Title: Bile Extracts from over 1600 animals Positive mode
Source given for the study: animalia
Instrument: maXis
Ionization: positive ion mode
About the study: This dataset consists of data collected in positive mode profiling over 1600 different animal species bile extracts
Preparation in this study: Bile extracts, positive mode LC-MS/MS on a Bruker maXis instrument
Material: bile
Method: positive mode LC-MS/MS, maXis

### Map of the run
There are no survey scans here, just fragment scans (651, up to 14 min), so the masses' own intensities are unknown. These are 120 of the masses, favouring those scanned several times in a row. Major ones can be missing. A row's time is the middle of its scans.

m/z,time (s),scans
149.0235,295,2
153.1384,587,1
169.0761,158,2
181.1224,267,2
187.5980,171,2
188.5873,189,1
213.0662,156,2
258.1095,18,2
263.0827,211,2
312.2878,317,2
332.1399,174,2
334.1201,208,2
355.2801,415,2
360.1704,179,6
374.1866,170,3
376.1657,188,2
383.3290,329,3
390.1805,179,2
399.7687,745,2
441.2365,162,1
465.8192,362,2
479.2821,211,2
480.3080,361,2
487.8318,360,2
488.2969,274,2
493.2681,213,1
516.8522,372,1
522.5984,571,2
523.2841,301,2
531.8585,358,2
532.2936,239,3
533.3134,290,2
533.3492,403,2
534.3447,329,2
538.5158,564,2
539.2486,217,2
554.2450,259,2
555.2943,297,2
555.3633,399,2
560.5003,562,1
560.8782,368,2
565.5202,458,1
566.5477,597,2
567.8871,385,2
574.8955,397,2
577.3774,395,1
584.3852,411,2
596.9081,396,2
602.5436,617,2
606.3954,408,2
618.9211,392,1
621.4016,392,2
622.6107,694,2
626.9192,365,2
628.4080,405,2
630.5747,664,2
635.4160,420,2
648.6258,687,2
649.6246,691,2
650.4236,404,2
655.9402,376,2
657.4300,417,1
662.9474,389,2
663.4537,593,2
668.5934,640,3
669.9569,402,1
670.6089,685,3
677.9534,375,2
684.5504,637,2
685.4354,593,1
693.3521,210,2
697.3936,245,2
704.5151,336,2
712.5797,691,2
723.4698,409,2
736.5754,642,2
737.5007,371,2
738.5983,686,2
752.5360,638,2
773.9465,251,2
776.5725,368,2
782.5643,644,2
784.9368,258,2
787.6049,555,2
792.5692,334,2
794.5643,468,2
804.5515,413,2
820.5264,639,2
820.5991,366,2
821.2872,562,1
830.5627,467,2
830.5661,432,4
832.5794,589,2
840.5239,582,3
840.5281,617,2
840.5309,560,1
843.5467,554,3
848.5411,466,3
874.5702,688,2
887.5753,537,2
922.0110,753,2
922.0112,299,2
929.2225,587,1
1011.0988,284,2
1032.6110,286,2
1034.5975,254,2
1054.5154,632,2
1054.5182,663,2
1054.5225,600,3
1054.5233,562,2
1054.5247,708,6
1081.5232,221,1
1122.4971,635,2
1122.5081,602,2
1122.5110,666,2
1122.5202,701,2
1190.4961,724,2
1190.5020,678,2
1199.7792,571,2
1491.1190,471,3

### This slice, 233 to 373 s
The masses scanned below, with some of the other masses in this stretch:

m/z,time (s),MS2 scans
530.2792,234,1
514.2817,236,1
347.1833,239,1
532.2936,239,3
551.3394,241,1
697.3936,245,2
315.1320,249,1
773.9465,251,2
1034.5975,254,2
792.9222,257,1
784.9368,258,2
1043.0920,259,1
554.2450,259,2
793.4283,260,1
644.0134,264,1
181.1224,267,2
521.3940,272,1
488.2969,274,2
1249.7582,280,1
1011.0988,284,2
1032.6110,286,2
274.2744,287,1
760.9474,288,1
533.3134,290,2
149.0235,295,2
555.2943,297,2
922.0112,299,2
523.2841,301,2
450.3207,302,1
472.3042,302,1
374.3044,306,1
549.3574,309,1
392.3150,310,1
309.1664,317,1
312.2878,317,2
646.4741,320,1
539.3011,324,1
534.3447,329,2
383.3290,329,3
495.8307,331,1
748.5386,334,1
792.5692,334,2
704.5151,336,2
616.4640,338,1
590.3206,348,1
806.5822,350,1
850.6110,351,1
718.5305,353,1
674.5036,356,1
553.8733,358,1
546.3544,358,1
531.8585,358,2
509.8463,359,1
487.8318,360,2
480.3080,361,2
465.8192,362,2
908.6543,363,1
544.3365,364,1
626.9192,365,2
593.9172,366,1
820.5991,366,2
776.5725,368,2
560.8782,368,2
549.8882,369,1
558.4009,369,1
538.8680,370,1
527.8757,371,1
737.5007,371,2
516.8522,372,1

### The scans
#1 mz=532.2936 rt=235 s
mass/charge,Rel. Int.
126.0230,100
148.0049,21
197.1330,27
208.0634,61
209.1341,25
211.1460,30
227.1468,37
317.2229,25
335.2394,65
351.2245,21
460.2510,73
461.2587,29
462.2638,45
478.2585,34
Likely formula C26H45NO8S ([M+H]+, ion C26H46NO8S+). Confidence 0.92. Class: Steroids and steroid derivatives.
Structure candidates for C26H45NO8S [M+H]+, most likely first: 5% CC(CCC(=O)NCCS(=O)(=O)O)C1CCC2C3C(O)CC4C(O)C(O)CCC4(C)C3CC(O)C12C; 4% CC(CCC(=O)NCCS(=O)(=O)O)C1CCC2C3C(O)C(O)C4CC(O)CCC4(C)C3CC(O)C12C (in silico); 4% CC(CCC(=O)NCCS(=O)(=O)O)C1CCC2(O)C3C(O)CC4CC(O)CC(O)C4(C)C3CCC12C; 87% other
Assigned peaks: m/z 478.2585 C26H40NO5S+ loss of 3 H2O; m/z 460.2510 C26H38NO4S+; m/z 317.2229 C24H29+; m/z 227.1468 C13H23OS+; m/z 211.1460 C16H19+; m/z 209.1341 C13H21S+; m/z 208.0634 C7H14NO4S+; m/z 197.1330 C15H17+; m/z 148.0049 C4H6NO3S+; m/z 126.0230 C2H8NO3S+

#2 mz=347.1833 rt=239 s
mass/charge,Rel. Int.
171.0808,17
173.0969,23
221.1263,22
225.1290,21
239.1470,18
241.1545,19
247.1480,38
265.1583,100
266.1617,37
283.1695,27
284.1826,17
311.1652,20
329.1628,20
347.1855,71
Tentative composition C20H27O5+.

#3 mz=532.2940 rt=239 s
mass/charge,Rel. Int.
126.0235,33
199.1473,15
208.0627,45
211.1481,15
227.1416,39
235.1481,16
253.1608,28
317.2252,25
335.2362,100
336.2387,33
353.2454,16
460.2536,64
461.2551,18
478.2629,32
Likely formula C26H45NO8S ([M+H]+, ion C26H46NO8S+). Confidence 0.97. Class: Steroids and steroid derivatives.
Structure candidates for C26H45NO8S [M+H]+, most likely first: 4% CC(CCC(=O)NCCS(=O)(=O)O)C1CCC2(O)C3C(O)CC4CC(O)CC(O)C4(C)C3CCC12C; 3% CC(CCC(=O)NCCS(=O)(=O)O)C1CCC2C3C(O)C(O)C4CC(O)CCC4(C)C3CC(O)C12C (in silico); 3% CC(CCC(=O)NCCS(=O)(=O)O)C1CCC2C3C(O)CC4CC(O)CC(O)C4(C)C3CC(O)C12C (in silico); 90% other
Assigned peaks: m/z 478.2629 C26H40NO5S+ loss of 3 H2O; m/z 460.2536 C26H38NO4S+; m/z 353.2454 C24H33O2+; m/z 335.2362 C24H31O+; m/z 317.2252 C24H29+; m/z 253.1608 C15H25OS+; m/z 235.1481 C18H19+; m/z 227.1416 C16H19O+; m/z 211.1481 C16H19+; m/z 208.0627 C7H14NO4S+; m/z 199.1473 C15H19+

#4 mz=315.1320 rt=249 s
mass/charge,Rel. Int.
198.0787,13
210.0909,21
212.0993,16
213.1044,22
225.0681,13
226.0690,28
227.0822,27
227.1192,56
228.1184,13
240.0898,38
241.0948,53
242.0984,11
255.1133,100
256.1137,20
Likely formula C17H18N2O4 ([M+H]+, ion C17H19N2O4+). A better scan would help confirm this. Confidence 0.85.
Assigned peaks: m/z 255.1133 C15H15N2O2+ loss of C2H4O2; m/z 241.0948 C14H13N2O2+ loss of C3H6O2; m/z 227.1192 C14H15N2O+ loss of C3H4O3; m/z 227.0822 C13H11N2O2+ loss of C4H8O2; m/z 210.0909 C14H12NO+ loss of C3H7NO3

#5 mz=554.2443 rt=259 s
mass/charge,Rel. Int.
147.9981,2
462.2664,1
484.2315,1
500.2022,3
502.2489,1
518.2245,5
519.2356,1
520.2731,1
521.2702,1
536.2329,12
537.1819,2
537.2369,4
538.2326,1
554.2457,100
Tentative composition C29H36N3O8+. A better scan would help confirm this. Confidence 0.72.
Assigned peaks: m/z 554.2457 precursor; m/z 536.2329 C29H34N3O7+ loss of H2O; m/z 518.2245 C29H32N3O6+ loss of 2 H2O; m/z 500.2022 C25H30N3O8+ loss of C4H6; m/z 484.2315 C27H34NO7+ loss of C2H2N2O

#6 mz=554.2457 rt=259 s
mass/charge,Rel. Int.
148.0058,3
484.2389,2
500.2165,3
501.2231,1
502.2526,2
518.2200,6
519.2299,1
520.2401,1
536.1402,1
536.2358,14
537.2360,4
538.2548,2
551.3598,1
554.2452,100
Tentative composition C29H36N3O8+. A better scan would help confirm this. Confidence 0.74.
Assigned peaks: m/z 554.2452 precursor; m/z 536.2358 C29H34N3O7+ loss of H2O; m/z 501.2231 C26H33N2O8+ loss of C3H3N; m/z 500.2165 C29H30N3O5+ loss of 3 H2O; m/z 484.2389 C26H34N3O6+ loss of C3H2O2

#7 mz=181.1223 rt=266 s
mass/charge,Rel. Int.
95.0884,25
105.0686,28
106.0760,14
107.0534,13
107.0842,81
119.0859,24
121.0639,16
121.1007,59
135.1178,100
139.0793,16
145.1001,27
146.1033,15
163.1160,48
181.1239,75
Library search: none. Candidate ion formulas, none certain: C11H17O2+, score 0.87. If C11H17O2+: peaks explained: 145.1001 C11H13+, 135.1178 C10H15+, 121.1007 C9H13+, 121.0639 C8H9O+, 119.0859 C9H11+, 107.0842 C8H11+, 105.0686 C8H9+. Neutral losses: 2 H2O to 145.1001, CH2O2 to 135.1178, C2H4O2 to 121.1007.

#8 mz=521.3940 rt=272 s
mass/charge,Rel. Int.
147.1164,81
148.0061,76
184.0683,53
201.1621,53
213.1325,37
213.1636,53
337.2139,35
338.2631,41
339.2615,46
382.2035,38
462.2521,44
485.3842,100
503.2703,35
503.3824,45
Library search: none. No formula scored well. Neutral losses: H2O to 503.3824. Fragments with one fitting formula: 147.1164 C11H15+.

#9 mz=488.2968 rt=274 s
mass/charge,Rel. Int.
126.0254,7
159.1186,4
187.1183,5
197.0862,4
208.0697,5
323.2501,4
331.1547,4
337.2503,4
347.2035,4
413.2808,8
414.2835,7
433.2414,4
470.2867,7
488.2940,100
Ion formula C26H43NNaO6+; adduct and structure open. Confidence 0.98. Class: Steroids and steroid derivatives. A better scan would help confirm this.
Assigned peaks: m/z 488.2940 precursor; m/z 470.2867 C26H41NNaO5+ loss of H2O

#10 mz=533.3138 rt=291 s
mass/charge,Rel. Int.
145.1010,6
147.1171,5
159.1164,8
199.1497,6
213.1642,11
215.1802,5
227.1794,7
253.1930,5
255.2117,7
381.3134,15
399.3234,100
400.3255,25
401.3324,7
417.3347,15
Ion formula C27H49O8S+; adduct and structure open. Some main peaks are unassigned, so the spectrum may be mixed.

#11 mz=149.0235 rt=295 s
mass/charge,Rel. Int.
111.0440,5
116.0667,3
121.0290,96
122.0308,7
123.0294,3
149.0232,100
Ion formula C8H5O3+; adduct and structure open. Confidence 1.00.
Assigned peaks: m/z 149.0232 precursor; m/z 121.0290 C7H5O2+ loss of CO

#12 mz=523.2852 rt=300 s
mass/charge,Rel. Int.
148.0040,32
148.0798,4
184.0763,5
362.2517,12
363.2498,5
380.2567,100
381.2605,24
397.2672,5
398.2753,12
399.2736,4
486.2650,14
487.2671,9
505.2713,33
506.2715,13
Tentative composition C26H45NNaO6S+. What was isolated is the M+1 isotope of that ion. Confidence 0.54.

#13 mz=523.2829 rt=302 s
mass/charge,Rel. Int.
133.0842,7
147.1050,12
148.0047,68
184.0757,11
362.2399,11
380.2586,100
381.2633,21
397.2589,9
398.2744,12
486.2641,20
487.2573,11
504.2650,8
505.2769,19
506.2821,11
Tentative composition C26H45NNaO6S+. What was isolated is the M+1 isotope of that ion. Confidence 0.67.

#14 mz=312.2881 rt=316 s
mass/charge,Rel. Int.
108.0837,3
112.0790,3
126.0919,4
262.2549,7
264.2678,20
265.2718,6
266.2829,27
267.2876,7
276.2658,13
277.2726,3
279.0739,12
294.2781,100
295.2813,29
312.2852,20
Ion formula C19H38NO2+; adduct and structure open. Confidence 1.00.
Assigned peaks: m/z 312.2852 precursor; m/z 294.2781 C19H36NO+ loss of H2O; m/z 276.2658 C19H34N+ loss of 2 H2O; m/z 266.2829 C18H36N+ loss of CH2O2; m/z 264.2678 C18H34N+ loss of CH4O2

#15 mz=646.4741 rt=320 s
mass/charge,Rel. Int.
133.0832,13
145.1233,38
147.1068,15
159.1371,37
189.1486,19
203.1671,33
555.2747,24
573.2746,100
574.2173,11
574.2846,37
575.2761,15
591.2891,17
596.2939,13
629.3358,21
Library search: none. No formula scored well. Fragments with one fitting formula: 145.1233 C8H17O2+.

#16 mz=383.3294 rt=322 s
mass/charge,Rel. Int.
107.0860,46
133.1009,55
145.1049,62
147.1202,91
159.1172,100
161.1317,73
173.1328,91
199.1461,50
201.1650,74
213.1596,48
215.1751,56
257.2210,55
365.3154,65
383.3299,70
Ion formula C27H43O+; adduct and structure open. Confidence 1.00. Class: Steroids and steroid derivatives.
Assigned peaks: m/z 383.3299 precursor; m/z 201.1650 C15H21+ loss of C12H22O; m/z 199.1461 C15H19+ loss of C12H24O; m/z 173.1328 C13H17+; m/z 161.1317 C12H17+; m/z 159.1172 C12H15+; m/z 133.1009 C10H13+; m/z 107.0860 C8H11+

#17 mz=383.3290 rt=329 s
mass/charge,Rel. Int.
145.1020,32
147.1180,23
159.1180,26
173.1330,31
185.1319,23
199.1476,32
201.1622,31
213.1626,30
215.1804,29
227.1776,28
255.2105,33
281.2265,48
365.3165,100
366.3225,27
Likely formula C27H46O3 ([M+H-2H2O]+, ion C27H43O+). Confidence 0.79. Class: Steroids and steroid derivatives.
Structure candidates for C27H46O3 [M+H-2H2O]+, most likely first: 11% CC(C)=CCCC(C)C1CCC2C3C(O)CC4CC(O)CCC4(C)C3CC(O)C12C; 89% other
Assigned peaks: m/z 365.3165 C27H41+ loss of H2O; m/z 281.2265 C21H29+ loss of C6H14O; m/z 255.2105 C19H27+ loss of C8H16O; m/z 227.1776 C17H23+ loss of C10H20O; m/z 215.1804 C16H23+ loss of C11H20O; m/z 213.1626 C16H21+ loss of C11H22O; m/z 201.1622 C15H21+ loss of C12H22O; m/z 199.1476 C15H19+ loss of C12H24O; m/z 185.1319 C14H17+ loss of C13H26O; m/z 173.1330 C13H17+; m/z 145.1020 C11H13+

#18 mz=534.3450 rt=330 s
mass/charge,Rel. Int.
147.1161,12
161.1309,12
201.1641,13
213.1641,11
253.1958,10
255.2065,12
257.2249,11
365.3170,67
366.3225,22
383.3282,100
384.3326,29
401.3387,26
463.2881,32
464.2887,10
Tentative composition C27H52NO7S+.

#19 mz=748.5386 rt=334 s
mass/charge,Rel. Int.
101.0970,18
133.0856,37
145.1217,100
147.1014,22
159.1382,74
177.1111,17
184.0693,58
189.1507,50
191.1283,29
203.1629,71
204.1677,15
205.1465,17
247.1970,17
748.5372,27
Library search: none. No formula scored well. Fragments with one fitting formula: 101.0970 C6H13O+.

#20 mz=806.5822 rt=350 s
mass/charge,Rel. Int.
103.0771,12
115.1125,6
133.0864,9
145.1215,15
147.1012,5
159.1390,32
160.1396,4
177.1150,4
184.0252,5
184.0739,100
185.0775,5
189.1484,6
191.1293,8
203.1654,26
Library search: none. No formula scored well. Fragments with one fitting formula: 159.1390 C9H19O2+, 115.1125 C7H15O+.

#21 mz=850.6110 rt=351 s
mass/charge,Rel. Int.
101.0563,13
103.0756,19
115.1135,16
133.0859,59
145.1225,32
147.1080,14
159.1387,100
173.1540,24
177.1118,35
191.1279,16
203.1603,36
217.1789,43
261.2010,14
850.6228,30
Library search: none. No formula scored well. Fragments with one fitting formula: 159.1387 C9H19O2+.

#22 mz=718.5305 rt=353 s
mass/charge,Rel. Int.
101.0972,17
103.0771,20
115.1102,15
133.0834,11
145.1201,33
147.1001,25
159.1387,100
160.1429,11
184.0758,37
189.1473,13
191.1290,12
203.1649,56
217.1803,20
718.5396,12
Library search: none. No formula scored well. Fragments with one fitting formula: 159.1387 C9H19O2+, 101.0972 C6H13O+.

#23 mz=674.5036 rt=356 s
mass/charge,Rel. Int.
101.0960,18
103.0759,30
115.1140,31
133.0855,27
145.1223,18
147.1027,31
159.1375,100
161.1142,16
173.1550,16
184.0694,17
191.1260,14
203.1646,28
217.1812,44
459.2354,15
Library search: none. No formula scored well. Fragments with one fitting formula: 103.0759 C5H11O2+.

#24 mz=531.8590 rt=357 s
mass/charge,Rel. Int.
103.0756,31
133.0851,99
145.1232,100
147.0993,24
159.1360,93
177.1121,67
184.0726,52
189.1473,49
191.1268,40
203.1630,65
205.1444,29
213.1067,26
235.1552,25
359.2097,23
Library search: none. No formula scored well. Fragments with one fitting formula: 145.1232 C8H17O2+.

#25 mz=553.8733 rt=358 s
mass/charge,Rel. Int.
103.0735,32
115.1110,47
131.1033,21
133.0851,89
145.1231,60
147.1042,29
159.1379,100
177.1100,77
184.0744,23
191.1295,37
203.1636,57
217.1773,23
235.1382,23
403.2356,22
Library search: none. No formula scored well. Fragments with one fitting formula: 145.1231 C8H17O2+.

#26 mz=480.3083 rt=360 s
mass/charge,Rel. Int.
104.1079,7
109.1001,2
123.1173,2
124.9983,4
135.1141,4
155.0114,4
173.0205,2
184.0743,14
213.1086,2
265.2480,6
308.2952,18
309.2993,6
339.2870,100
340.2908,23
Ion formula C23H47NO7P+; adduct and structure open. Confidence 1.00.
Assigned peaks: m/z 339.2870 C21H39O3+ loss of C2H8NO4P; m/z 308.2952 C20H38NO+ loss of C3H9O6P; m/z 104.1079 C5H14NO+

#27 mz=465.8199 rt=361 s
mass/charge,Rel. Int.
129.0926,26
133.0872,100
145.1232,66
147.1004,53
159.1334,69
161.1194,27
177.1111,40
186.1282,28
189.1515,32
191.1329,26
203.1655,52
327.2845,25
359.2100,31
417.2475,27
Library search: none. No formula scored well. Fragments with one fitting formula: 145.1232 C8H17O2+.

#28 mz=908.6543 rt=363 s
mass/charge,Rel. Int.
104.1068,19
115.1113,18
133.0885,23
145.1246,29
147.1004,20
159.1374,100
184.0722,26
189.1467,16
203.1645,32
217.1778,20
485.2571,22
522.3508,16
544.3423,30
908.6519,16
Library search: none. No formula scored well. Fragments with one fitting formula: 104.1068 C5H14NO+. Possible markers: 104.1068 (choline).

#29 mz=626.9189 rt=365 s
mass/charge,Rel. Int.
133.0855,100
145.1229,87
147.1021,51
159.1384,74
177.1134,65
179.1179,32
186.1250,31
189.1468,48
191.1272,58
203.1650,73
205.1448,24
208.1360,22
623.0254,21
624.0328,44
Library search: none. No formula scored well. Fragments with one fitting formula: 159.1384 C9H19O2+, 145.1229 C8H17O2+.

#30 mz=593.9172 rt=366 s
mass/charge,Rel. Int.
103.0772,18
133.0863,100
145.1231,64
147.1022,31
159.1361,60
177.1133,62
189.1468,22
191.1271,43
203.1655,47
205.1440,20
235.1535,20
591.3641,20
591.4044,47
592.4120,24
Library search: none. No formula scored well. Fragments with one fitting formula: 145.1231 C8H17O2+.

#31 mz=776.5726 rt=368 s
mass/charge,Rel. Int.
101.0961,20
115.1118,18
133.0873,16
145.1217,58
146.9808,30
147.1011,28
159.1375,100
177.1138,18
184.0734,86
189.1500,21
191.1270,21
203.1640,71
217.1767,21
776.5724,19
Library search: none. No formula scored well.

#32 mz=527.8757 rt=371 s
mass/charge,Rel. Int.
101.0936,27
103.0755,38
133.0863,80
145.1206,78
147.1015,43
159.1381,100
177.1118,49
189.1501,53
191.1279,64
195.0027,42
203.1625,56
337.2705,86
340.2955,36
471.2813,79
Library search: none. No formula scored well.

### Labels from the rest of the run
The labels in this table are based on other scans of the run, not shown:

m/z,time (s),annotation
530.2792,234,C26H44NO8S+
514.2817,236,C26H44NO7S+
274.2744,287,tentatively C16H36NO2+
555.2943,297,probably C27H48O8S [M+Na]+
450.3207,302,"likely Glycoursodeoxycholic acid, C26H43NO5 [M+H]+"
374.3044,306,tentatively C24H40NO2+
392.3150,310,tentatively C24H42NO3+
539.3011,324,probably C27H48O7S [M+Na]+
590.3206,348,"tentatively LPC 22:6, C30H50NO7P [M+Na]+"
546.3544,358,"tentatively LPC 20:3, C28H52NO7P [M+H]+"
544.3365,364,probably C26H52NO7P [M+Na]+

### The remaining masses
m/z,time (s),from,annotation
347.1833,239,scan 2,tentatively C20H27O5+
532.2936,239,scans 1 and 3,probably C26H45NO8S [M+H]+
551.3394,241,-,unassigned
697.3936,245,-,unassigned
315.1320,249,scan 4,probably C17H18N2O4 [M+H]+
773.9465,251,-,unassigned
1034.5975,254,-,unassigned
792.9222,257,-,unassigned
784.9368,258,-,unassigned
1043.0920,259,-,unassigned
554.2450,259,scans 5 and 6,tentatively C29H36N3O8+
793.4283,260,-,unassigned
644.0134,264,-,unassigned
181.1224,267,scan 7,unassigned
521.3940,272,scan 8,unassigned
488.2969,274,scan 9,probably C26H43NNaO6+
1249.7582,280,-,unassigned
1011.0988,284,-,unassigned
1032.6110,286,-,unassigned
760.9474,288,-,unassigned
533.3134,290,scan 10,probably C27H49O8S+ (the spectrum may be mixed)
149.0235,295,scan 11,C8H5O3+
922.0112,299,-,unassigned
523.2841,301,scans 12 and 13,perhaps an isotope peak of C26H45NNaO6S+
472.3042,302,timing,probably [M+Na]+ of the molecule that gives 450.3207 (likely Glycoursodeoxycholic acid)
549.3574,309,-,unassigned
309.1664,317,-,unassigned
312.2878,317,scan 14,C19H38NO2+
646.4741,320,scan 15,unassigned
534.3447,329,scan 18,tentatively C27H52NO7S+
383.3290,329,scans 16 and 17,probably C27H46O3 [M+H-2H2O]+
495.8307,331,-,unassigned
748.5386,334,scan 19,unassigned
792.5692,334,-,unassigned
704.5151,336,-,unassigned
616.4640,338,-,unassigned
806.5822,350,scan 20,unassigned
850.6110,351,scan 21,unassigned
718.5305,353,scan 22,unassigned
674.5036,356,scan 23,unassigned
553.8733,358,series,"probably a PEG-type polymer or detergent, one of a series with steps of C2H4O"
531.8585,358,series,"probably a PEG-type polymer or detergent, one of a series with steps of C2H4O"
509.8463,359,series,"probably a PEG-type polymer or detergent, one of a series with steps of C2H4O"
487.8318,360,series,"probably a PEG-type polymer or detergent, one of a series with steps of C2H4O"
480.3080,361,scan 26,C23H47NO7P+
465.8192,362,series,"probably a PEG-type polymer or detergent, one of a series with steps of C2H4O"
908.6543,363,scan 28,unassigned
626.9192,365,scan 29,unassigned
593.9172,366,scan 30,unassigned
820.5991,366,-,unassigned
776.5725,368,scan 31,unassigned
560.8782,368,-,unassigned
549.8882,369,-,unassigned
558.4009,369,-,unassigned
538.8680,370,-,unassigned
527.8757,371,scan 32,unassigned
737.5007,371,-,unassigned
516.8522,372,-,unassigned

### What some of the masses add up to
- At 302 s, 2 masses probably come from one molecule, likely Glycoursodeoxycholic acid (C26H43NO5): 450.3207 [M+H]+ and 472.3042 [M+Na]+.